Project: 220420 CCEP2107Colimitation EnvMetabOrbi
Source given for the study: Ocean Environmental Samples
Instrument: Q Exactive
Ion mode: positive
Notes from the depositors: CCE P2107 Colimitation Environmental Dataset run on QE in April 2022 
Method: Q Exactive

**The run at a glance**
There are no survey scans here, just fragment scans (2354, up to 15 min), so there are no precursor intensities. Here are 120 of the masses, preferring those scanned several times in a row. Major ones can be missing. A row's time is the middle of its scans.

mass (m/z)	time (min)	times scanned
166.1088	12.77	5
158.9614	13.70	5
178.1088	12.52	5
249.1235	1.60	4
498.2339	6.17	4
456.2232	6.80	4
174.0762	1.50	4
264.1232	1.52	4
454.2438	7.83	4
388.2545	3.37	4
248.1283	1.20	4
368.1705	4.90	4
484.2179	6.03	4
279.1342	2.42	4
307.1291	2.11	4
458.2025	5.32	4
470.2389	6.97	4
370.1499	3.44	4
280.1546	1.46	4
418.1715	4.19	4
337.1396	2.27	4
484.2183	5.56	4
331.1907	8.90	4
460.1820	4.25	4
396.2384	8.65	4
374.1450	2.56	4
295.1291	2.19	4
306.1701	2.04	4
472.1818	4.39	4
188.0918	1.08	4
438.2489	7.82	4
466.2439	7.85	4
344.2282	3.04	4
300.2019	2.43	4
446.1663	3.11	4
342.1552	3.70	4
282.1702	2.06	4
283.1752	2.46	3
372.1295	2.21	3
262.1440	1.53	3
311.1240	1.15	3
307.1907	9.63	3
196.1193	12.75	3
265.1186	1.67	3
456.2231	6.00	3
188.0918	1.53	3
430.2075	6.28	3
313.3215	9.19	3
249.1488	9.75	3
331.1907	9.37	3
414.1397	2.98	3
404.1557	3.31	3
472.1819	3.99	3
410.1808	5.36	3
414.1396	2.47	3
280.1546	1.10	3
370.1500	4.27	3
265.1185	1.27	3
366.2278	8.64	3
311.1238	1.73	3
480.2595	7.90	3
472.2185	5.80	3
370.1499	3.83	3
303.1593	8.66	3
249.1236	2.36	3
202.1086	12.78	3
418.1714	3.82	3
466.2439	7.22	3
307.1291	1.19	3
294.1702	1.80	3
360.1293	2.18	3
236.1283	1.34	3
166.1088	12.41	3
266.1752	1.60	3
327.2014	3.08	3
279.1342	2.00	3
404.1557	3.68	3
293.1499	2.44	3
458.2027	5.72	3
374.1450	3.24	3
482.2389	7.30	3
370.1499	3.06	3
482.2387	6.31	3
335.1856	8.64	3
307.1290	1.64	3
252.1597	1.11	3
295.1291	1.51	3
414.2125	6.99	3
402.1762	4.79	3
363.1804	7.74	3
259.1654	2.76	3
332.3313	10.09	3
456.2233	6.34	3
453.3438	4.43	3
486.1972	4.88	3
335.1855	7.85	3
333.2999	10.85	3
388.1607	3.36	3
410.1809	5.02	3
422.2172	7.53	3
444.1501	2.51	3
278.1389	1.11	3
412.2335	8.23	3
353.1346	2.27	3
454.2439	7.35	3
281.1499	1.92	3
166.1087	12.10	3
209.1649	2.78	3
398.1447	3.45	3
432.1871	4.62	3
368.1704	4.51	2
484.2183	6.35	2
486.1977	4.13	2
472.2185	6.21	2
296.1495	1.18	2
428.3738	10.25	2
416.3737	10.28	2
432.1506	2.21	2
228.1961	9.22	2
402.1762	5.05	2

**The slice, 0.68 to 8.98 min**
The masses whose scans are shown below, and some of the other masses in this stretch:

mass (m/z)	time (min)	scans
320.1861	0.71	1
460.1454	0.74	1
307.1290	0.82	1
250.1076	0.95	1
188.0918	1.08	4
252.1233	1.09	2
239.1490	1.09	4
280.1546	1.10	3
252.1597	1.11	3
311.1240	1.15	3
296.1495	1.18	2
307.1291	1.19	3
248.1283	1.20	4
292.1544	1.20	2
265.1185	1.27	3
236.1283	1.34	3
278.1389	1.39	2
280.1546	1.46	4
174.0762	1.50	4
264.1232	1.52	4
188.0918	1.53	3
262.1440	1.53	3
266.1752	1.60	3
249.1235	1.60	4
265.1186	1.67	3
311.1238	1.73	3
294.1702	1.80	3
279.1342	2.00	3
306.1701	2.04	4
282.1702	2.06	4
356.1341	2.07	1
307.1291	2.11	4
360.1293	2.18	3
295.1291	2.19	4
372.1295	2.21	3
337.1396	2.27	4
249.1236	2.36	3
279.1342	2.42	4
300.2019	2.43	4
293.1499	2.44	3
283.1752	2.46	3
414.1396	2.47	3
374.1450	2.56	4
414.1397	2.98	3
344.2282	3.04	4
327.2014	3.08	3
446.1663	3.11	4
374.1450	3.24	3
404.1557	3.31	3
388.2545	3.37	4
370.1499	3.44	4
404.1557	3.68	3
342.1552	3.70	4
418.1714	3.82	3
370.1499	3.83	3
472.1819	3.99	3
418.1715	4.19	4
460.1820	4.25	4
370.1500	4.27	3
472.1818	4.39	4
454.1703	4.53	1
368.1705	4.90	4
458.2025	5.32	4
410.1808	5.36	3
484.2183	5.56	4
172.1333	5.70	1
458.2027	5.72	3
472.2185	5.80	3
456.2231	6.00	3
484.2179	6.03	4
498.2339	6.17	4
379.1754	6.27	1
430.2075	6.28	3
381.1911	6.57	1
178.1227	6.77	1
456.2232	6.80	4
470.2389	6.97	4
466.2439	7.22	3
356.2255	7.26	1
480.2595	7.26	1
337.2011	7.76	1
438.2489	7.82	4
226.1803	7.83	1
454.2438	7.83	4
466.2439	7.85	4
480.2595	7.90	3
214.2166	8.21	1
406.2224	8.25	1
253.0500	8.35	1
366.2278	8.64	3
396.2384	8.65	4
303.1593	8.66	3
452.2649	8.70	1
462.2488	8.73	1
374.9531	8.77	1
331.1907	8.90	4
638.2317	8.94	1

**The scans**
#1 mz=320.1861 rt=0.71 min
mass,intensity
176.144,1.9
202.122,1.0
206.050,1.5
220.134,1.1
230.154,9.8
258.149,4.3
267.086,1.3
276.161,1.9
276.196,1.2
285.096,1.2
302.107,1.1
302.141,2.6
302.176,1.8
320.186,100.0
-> Best ion formula, uncertain: C18H26NO4+.
Fragment ions:
m/z 176.144 C12H18N+
m/z 202.122 C13H16NO+
m/z 220.134 C13H18NO2+
m/z 230.154 C15H20NO+
m/z 258.149 C16H20NO2+
m/z 276.161 C16H22NO3+
m/z 276.196 C17H26NO2+
m/z 302.176 C18H24NO3+
m/z 320.186 C18H26NO4+ precursor

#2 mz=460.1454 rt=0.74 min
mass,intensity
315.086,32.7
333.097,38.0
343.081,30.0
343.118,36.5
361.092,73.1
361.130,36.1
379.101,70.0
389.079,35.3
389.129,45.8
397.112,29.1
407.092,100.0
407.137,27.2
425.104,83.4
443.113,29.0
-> No confident formula. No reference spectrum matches.

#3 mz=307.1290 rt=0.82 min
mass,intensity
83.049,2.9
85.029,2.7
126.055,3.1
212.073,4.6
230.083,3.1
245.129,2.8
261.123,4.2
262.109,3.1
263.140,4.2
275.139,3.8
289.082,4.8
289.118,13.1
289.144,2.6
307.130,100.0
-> Ion C15H19N2O5+, likely [M+H]+ of C15H18N2O5; structure open.
Fragment ions:
m/z 83.049 C5H7O+
m/z 85.029 C4H5O2+
m/z 126.055 C6H8NO2+
m/z 245.129 C14H17N2O2+
m/z 261.123 C14H17N2O3+
m/z 263.140 C14H19N2O3+
m/z 289.118 C15H17N2O4+
m/z 307.130 C15H19N2O5+ precursor

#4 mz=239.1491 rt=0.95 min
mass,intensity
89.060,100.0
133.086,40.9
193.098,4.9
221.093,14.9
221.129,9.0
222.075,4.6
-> Formula candidates: C10H23O6+, score 0.61. The first would be C10H22O6 as [M+H]+. Assuming C10H23O6+: fragment formulas: 133.086 C6H13O3+, 89.060 C4H9O2+. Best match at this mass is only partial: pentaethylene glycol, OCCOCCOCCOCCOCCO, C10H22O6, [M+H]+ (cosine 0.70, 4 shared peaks).

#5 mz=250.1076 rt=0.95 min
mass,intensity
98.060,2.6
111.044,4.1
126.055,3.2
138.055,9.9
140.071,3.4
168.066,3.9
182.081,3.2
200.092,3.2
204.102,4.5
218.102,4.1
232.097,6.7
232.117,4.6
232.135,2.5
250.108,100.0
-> Ion formula C13H16NO4+; adduct and structure open.
Fragment ions:
m/z 98.060 C5H8NO+
m/z 111.044 C6H7O2+
m/z 126.055 C6H8NO2+
m/z 138.055 C7H8NO2+
m/z 140.071 C7H10NO2+
m/z 168.066 C8H10NO3+
m/z 182.081 C9H12NO3+
m/z 200.092 C9H14NO4+
m/z 204.102 C12H14NO2+
m/z 232.097 C13H14NO3+
m/z 250.108 C13H16NO4+ precursor

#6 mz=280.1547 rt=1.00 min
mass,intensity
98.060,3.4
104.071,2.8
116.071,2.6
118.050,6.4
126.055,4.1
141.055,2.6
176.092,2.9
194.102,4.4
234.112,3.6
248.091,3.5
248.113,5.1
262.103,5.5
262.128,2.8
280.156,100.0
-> Best ion formula, uncertain: C15H22NO4+.
Fragment ions:
m/z 98.060 C5H8NO+
m/z 104.071 C4H10NO2+
m/z 116.071 C5H10NO2+
m/z 118.050 C4H8NO3+
m/z 126.055 C6H8NO2+
m/z 141.055 C7H9O3+
m/z 176.092 C7H14NO4+
m/z 234.112 C13H16NO3+
m/z 280.156 C15H22NO4+ precursor

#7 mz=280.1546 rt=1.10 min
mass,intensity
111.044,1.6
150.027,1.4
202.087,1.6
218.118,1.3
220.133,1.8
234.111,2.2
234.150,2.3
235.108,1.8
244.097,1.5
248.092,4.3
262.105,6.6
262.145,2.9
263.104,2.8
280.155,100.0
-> Best ion formula, uncertain: C15H22NO4+.
Fragment ions:
m/z 111.044 C6H7O2+
m/z 202.087 C12H12NO2+
m/z 218.118 C13H16NO2+
m/z 220.133 C13H18NO2+
m/z 234.150 C14H20NO2+
m/z 262.145 C15H20NO3+
m/z 280.155 C15H22NO4+ precursor

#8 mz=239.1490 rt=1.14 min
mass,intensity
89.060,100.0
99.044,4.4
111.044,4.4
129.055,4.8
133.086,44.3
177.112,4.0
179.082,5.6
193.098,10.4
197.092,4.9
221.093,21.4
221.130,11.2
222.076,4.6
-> Formula candidates: C10H23O6+, score 0.50. The first would be C10H22O6 as [M+H]+. Assuming C10H23O6+: assigned product ions: 177.112 C8H17O4+, 133.086 C6H13O3+, 129.055 C6H9O3+, 111.044 C6H7O2+, 99.044 C5H7O2+, 89.060 C4H9O2+. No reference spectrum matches.

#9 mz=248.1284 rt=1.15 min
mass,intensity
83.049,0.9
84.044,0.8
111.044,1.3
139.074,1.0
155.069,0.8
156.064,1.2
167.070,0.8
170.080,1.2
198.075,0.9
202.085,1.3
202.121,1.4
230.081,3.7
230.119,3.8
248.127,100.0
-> Mass differences fit H2O to 230.119. Small ions: 84.044 C4H6NO+. No confident formula. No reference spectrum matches.

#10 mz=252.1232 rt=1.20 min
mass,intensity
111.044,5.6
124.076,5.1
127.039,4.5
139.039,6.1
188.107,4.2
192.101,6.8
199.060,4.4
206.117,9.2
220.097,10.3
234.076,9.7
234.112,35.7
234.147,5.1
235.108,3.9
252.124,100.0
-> Ion C13H18NO4+, likely [M+H]+ of C13H17NO4; structure open.
Fragment ions:
m/z 111.044 C6H7O2+
m/z 124.076 C7H10NO+
m/z 127.039 C6H7O3+
m/z 139.039 C7H7O3+
m/z 188.107 C12H14NO+
m/z 192.101 C11H14NO2+
m/z 206.117 C12H16NO2+
m/z 220.097 C12H14NO3+
m/z 234.112 C13H16NO3+
m/z 252.124 C13H18NO4+ precursor

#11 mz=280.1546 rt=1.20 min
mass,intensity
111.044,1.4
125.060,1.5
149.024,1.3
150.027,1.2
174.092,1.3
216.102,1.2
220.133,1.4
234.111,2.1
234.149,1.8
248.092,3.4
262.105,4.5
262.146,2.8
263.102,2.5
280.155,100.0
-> Best ion formula, uncertain: C15H22NO4+.
Fragment ions:
m/z 111.044 C6H7O2+
m/z 125.060 C7H9O2+
m/z 149.024 C8H5O3+
m/z 174.092 C11H12NO+
m/z 216.102 C13H14NO2+
m/z 220.133 C13H18NO2+
m/z 234.149 C14H20NO2+
m/z 280.155 C15H22NO4+ precursor

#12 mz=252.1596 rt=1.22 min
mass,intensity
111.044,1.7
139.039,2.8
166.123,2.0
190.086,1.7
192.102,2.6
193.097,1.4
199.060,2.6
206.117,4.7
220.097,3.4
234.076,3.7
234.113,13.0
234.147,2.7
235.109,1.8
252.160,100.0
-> Best ion formula, uncertain: C14H22NO3+.

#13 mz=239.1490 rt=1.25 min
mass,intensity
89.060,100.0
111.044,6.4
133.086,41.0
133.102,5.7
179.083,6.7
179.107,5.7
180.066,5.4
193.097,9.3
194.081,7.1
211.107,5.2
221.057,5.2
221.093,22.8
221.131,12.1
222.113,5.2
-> Small ions: 133.086 C6H13O3+, 89.060 C4H9O2+. Formula candidates: C10H23O6+, score 0.31. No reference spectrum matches.

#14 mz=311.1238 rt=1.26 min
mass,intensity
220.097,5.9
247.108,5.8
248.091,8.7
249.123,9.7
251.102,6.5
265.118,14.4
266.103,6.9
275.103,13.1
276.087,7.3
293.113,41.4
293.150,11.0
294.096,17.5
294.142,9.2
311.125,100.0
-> Ion C14H19N2O6+, likely [M+H]+ of C14H18N2O6; structure open.
Fragment ions:
m/z 220.097 C12H14NO3+
m/z 247.108 C13H15N2O3+
m/z 249.123 C13H17N2O3+
m/z 251.102 C12H15N2O4+
m/z 265.118 C13H17N2O4+
m/z 266.103 C13H16NO5+
m/z 275.103 C14H15N2O4+
m/z 276.087 C14H14NO5+
m/z 293.113 C14H17N2O5+
m/z 311.125 C14H19N2O6+ precursor

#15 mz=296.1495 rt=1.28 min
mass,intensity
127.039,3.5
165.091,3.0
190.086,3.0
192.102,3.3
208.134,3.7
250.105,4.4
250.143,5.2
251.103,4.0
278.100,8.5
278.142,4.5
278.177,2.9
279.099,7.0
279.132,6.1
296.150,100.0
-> Ion C15H22NO5+, likely [M+H]+ of C15H21NO5; structure open. A better scan would help confirm this.
Fragment ions:
m/z 127.039 C6H7O3+
m/z 165.091 C10H13O2+
m/z 190.086 C11H12NO2+
m/z 192.102 C11H14NO2+
m/z 208.134 C12H18NO2+
m/z 296.150 C15H22NO5+ precursor

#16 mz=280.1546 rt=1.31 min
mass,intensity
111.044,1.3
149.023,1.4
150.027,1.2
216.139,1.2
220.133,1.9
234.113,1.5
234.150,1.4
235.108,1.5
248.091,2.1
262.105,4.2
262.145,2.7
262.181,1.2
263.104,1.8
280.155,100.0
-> Best ion formula, uncertain: C15H22NO4+.

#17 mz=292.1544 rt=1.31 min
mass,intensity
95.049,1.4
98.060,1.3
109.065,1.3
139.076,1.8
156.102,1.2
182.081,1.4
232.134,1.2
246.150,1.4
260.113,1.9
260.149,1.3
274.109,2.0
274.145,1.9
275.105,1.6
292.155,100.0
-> Ion formula C16H22NO4+; adduct and structure open. A better scan would help confirm this.
Ranked candidates for C16H21NO4 [M+H]+:
4-cyano-4-(3,4-dimethoxyphenyl)-5-methylhexanoic acid, COc1ccc(C(C#N)(CCC(=O)O)C(C)C)cc1OC (0.11)
none of these (0.89)
Fragment ions:
m/z 95.049 C6H7O+
m/z 98.060 C5H8NO+
m/z 109.065 C7H9O+
m/z 139.076 C8H11O2+
m/z 156.102 C8H14NO2+
m/z 182.081 C9H12NO3+
m/z 232.134 C14H18NO2+
m/z 246.150 C15H20NO2+
m/z 292.155 C16H22NO4+ precursor

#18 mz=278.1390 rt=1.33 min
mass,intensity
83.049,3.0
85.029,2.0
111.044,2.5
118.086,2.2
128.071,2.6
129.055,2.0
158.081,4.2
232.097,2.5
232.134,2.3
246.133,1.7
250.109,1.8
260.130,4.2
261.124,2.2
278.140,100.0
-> Ion formula C15H20NO4+; adduct and structure open.
Fragment ions:
m/z 83.049 C5H7O+
m/z 85.029 C4H5O2+
m/z 111.044 C6H7O2+
m/z 118.086 C5H12NO2+
m/z 128.071 C6H10NO2+
m/z 129.055 C6H9O3+
m/z 158.081 C7H12NO3+
m/z 232.097 C13H14NO3+
m/z 232.134 C14H18NO2+
m/z 250.109 C13H16NO4+
m/z 278.140 C15H20NO4+ precursor

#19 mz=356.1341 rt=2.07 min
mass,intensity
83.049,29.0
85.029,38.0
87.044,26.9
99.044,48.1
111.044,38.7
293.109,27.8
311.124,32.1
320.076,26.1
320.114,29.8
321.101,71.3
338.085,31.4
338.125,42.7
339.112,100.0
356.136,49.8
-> Best ion formula, uncertain: C16H22NO8+.
Fragment ions:
m/z 83.049 C5H7O+
m/z 85.029 C4H5O2+
m/z 87.044 C4H7O2+
m/z 99.044 C5H7O2+
m/z 111.044 C6H7O2+
m/z 320.114 C16H18NO6+
m/z 338.125 C16H20NO7+
m/z 356.136 C16H22NO8+ precursor

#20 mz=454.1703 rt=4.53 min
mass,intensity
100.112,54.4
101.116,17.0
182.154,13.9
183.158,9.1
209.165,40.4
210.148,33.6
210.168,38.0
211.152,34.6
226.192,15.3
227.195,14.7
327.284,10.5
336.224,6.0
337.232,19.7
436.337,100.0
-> Small ions: 100.112 C6H14N+. No confident formula. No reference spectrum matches.

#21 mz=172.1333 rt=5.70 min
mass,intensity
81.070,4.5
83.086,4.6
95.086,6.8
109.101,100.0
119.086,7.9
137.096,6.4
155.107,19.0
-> Ion C9H18NO2+, likely [M+NH4]+ of C9H14O2; structure open.
Fragment ions:
m/z 81.070 C6H9+
m/z 83.086 C6H11+
m/z 95.086 C7H11+
m/z 109.101 C8H13+
m/z 119.086 C9H11+
m/z 137.096 C9H13O+
m/z 155.107 C9H15O2+

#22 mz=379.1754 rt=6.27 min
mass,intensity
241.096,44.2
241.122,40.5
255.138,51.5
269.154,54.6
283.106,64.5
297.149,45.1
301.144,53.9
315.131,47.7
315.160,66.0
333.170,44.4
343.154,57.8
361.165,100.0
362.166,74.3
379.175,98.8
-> Ion C20H27O7+, likely [M+H]+ of C20H26O7; structure open.
Fragment ions:
m/z 241.122 C16H17O2+
m/z 255.138 C17H19O2+
m/z 269.154 C18H21O2+
m/z 297.149 C19H21O3+
m/z 301.144 C18H21O4+
m/z 315.160 C19H23O4+
m/z 333.170 C19H25O5+
m/z 343.154 C20H23O5+
m/z 361.165 C20H25O6+
m/z 379.175 C20H27O7+ precursor

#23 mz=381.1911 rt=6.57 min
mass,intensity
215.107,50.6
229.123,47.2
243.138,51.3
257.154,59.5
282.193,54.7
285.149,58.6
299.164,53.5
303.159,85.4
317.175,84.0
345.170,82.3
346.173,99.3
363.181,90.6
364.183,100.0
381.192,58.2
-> Ion C20H29O7+, likely [M+H]+ of C20H28O7; structure open.
Fragment ions:
m/z 215.107 C14H15O2+
m/z 229.123 C15H17O2+
m/z 243.138 C16H19O2+
m/z 257.154 C17H21O2+
m/z 285.149 C18H21O3+
m/z 299.164 C19H23O3+
m/z 303.159 C18H23O4+
m/z 317.175 C19H25O4+
m/z 345.170 C20H25O5+
m/z 363.181 C20H27O6+
m/z 381.192 C20H29O7+ precursor

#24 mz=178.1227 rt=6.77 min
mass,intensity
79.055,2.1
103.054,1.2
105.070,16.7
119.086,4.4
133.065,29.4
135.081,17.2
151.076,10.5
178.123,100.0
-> Ion formula C11H16NO+; adduct and structure open.
Fragment ions:
m/z 79.055 C6H7+
m/z 103.054 C8H7+
m/z 105.070 C8H9+
m/z 119.086 C9H11+
m/z 133.065 C9H9O+
m/z 135.081 C9H11O+
m/z 178.123 C11H16NO+ precursor

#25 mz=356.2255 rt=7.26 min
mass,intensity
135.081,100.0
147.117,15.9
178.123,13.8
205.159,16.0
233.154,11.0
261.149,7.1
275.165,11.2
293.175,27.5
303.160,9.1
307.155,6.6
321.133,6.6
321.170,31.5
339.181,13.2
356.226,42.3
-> Small ions: 147.117 C11H15+, 135.081 C9H11O+. No confident formula. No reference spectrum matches.

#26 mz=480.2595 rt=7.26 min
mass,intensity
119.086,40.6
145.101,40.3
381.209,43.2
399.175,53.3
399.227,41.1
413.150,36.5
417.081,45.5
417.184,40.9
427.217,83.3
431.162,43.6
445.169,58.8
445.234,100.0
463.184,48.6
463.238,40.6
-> Ion C25H38NO8+, likely [M+NH4]+ of C25H34O8; structure open.

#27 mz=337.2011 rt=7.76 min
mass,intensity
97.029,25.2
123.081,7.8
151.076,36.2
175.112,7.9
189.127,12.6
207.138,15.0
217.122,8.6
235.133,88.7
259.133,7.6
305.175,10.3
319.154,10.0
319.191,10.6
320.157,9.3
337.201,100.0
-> Ion C19H29O5+, likely [M+H]+ of C19H28O5; structure open.
Fragment ions:
m/z 97.029 C5H5O2+
m/z 123.081 C8H11O+
m/z 151.076 C9H11O2+
m/z 175.112 C12H15O+
m/z 189.127 C13H17O+
m/z 207.138 C13H19O2+
m/z 217.122 C14H17O2+
m/z 235.133 C14H19O3+
m/z 259.133 C16H19O3+
m/z 305.175 C18H25O4+
m/z 319.191 C19H27O4+
m/z 337.201 C19H29O5+ precursor

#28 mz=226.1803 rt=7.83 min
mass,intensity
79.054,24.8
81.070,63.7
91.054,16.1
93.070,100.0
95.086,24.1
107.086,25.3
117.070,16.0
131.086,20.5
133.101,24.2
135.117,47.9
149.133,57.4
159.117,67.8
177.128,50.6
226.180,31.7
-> Ion formula C13H24NO2+; adduct and structure open.
Fragment ions:
m/z 79.054 C6H7+
m/z 81.070 C6H9+
m/z 91.054 C7H7+
m/z 93.070 C7H9+
m/z 95.086 C7H11+
m/z 107.086 C8H11+
m/z 117.070 C9H9+
m/z 131.086 C10H11+
m/z 133.101 C10H13+
m/z 135.117 C10H15+
m/z 149.133 C11H17+
m/z 159.117 C12H15+
m/z 177.128 C12H17O+
m/z 226.180 C13H24NO2+ precursor

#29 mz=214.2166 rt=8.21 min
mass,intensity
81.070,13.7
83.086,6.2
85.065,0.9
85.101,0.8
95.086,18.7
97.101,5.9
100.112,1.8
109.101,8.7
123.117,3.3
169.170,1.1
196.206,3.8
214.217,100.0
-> Ion C13H28NO+, likely [M+H]+ of C13H27NO; structure open.
Ranked candidates for C13H27NO [M+H]+:
2-aminotridec-4-en-1-ol, CCCCCCCCC=CCC(N)CO (0.23)
13-aminotridecan-2-one, CC(=O)CCCCCCCCCCCN (0.13)
11-(oxiran-2-yl)undecan-1-amine, NCCCCCCCCCCCC1CO1 (0.08)
none of these (0.56)
Fragment ions:
m/z 81.070 C6H9+
m/z 83.086 C6H11+
m/z 85.065 C5H9O+
m/z 85.101 C6H13+
m/z 95.086 C7H11+
m/z 97.101 C7H13+
m/z 100.112 C6H14N+
m/z 109.101 C8H13+
m/z 196.206 C13H26N+
m/z 214.217 C13H28NO+ precursor

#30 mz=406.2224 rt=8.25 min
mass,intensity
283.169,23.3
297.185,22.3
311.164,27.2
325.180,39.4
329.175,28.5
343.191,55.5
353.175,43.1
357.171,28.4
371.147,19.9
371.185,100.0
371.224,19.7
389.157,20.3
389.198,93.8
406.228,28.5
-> Ion C22H32NO6+, likely [M+NH4]+ of C22H28O6; structure open.
Fragment ions:
m/z 283.169 C19H23O2+
m/z 297.185 C20H25O2+
m/z 311.164 C20H23O3+
m/z 325.180 C21H25O3+
m/z 329.175 C20H25O4+
m/z 343.191 C21H27O4+
m/z 353.175 C22H25O4+
m/z 357.171 C21H25O5+
m/z 371.185 C22H27O5+

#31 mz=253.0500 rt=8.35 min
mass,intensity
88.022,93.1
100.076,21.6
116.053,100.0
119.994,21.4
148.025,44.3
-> Ion C8H17N2OS3+, likely [M+H]+ of C8H16N2OS3; structure open.
Ranked candidates for C8H16N2OS3 [M+H]+:
CCN(CC)C(=S)SSC(=O)N(C)C (in silico) (0.07)
CCN(CC)C(=O)SSC(=S)N(C)C (in silico) (0.06)
none of these (0.87)
Fragment ions:
m/z 88.022 C3H6NS+
m/z 100.076 C5H10NO+
m/z 116.053 C5H10NS+
m/z 119.994 C3H6NS2+
m/z 148.025 C5H10NS2+

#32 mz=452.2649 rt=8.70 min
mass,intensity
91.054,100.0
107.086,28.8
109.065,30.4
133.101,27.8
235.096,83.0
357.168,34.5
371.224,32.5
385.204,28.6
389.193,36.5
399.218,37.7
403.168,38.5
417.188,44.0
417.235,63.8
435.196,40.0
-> Ion C24H38NO7+, likely [M+NH4]+ of C24H34O7; structure open.
Fragment ions:
m/z 91.054 C7H7+
m/z 107.086 C8H11+
m/z 109.065 C7H9O+
m/z 133.101 C10H13+
m/z 235.096 C13H15O4+

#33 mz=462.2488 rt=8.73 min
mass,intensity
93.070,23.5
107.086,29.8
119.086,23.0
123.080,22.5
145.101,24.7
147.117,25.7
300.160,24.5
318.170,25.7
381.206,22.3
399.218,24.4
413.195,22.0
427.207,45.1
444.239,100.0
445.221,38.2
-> Ion formula C25H36NO7+; adduct and structure open.
Fragment ions:
m/z 93.070 C7H9+
m/z 107.086 C8H11+
m/z 119.086 C9H11+
m/z 123.080 C8H11O+
m/z 145.101 C11H13+
m/z 147.117 C11H15+
m/z 300.160 C18H22NO3+
m/z 318.170 C18H24NO4+
m/z 381.206 C24H29O4+
m/z 413.195 C24H29O6+
m/z 444.239 C25H34NO6+

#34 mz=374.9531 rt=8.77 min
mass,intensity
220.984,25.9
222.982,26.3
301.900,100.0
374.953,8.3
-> Ion C16H9BrClN2O2+; neutral C16H8BrClN2O2, RDBE 13; structure open.

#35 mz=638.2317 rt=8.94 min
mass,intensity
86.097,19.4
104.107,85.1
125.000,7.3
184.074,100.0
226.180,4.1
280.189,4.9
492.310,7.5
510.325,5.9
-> Small ions: 104.107 C5H14NO+, 86.097 C5H12N+. No confident formula. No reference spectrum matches.

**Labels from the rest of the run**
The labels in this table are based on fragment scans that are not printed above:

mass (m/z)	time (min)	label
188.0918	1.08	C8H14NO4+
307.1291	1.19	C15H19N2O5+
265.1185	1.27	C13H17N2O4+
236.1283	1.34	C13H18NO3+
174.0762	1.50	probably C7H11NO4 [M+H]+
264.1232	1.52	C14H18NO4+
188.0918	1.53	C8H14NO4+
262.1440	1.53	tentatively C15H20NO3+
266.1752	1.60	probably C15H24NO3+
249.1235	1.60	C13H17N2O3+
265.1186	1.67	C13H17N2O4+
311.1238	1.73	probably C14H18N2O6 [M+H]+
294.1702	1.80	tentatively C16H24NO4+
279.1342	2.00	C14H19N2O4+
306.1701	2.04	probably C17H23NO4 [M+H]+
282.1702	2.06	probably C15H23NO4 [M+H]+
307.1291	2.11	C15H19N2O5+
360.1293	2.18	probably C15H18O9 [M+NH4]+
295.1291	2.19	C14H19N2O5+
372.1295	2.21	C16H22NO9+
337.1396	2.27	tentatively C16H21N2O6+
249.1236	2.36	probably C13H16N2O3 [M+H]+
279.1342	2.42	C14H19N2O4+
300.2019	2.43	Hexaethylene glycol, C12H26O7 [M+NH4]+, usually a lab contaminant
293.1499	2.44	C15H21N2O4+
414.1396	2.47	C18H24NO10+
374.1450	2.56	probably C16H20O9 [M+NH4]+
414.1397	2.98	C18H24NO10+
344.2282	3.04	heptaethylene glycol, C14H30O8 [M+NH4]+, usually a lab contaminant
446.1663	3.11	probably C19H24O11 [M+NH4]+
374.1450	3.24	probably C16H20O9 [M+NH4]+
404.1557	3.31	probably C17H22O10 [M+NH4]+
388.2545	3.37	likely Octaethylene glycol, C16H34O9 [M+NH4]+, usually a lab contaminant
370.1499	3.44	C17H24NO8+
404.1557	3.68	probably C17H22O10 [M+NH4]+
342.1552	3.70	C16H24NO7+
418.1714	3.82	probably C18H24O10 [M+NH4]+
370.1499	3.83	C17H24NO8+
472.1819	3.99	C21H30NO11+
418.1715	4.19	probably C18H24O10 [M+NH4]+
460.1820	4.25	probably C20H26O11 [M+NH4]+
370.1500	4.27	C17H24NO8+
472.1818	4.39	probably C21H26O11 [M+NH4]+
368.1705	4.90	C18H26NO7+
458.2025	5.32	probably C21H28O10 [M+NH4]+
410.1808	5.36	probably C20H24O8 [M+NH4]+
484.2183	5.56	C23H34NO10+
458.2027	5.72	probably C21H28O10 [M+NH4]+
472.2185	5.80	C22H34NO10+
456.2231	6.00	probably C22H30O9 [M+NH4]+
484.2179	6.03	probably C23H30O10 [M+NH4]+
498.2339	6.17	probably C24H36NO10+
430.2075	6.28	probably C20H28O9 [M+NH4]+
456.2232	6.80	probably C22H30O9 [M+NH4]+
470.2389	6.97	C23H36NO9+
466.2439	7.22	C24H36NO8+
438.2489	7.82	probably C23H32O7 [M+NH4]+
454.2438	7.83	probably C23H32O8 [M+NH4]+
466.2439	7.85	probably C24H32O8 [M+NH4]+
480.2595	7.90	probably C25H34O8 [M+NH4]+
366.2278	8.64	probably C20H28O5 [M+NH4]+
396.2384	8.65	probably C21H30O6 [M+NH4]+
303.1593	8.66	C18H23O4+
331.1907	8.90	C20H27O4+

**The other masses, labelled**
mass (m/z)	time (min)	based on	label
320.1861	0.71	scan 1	tentatively C18H26NO4+
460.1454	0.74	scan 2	not assigned
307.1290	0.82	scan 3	probably C15H18N2O5 [M+H]+
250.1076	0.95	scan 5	C13H16NO4+
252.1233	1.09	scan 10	probably C13H17NO4 [M+H]+
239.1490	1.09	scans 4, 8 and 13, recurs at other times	not assigned (perhaps background, or a peak's tail)
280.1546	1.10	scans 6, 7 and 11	tentatively C15H22NO4+
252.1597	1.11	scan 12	tentatively C14H22NO3+
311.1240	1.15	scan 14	probably C14H18N2O6 [M+H]+
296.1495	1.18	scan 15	probably C15H21NO5 [M+H]+
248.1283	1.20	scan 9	not assigned
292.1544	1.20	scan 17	probably C16H22NO4+
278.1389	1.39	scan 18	C15H20NO4+
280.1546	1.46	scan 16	tentatively C15H22NO4+
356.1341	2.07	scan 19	tentatively C16H22NO8+
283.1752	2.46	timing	probably [M+H]+ of the molecule that gives 300.2019 (Hexaethylene glycol), usually a lab contaminant
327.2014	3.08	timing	probably [M+H]+ of the molecule that gives 344.2282 (heptaethylene glycol), usually a lab contaminant
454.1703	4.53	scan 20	not assigned
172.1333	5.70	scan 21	probably C9H14O2 [M+NH4]+
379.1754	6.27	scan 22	probably C20H26O7 [M+H]+
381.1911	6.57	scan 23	probably C20H28O7 [M+H]+
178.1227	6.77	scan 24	C11H16NO+
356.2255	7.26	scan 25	not assigned
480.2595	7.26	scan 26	probably C25H34O8 [M+NH4]+
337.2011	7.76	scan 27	probably C19H28O5 [M+H]+
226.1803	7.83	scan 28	C13H24NO2+
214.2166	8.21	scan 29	probably C13H27NO [M+H]+
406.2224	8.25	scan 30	probably C22H28O6 [M+NH4]+
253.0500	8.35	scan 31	probably C8H16N2OS3 [M+H]+
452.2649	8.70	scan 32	probably C24H34O7 [M+NH4]+
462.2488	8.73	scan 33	C25H36NO7+
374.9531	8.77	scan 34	C16H9BrClN2O2+
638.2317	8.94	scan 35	not assigned

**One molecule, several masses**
- At 2.43 min, 2 masses probably come from one molecule, Hexaethylene glycol (C12H26O7), usually a lab contaminant: 300.2019 [M+NH4]+ and 283.1752 [M+H]+.
- At 3.04 min, 2 masses probably come from one molecule, heptaethylene glycol (C14H30O8), usually a lab contaminant: 344.2282 [M+NH4]+ and 327.2014 [M+H]+.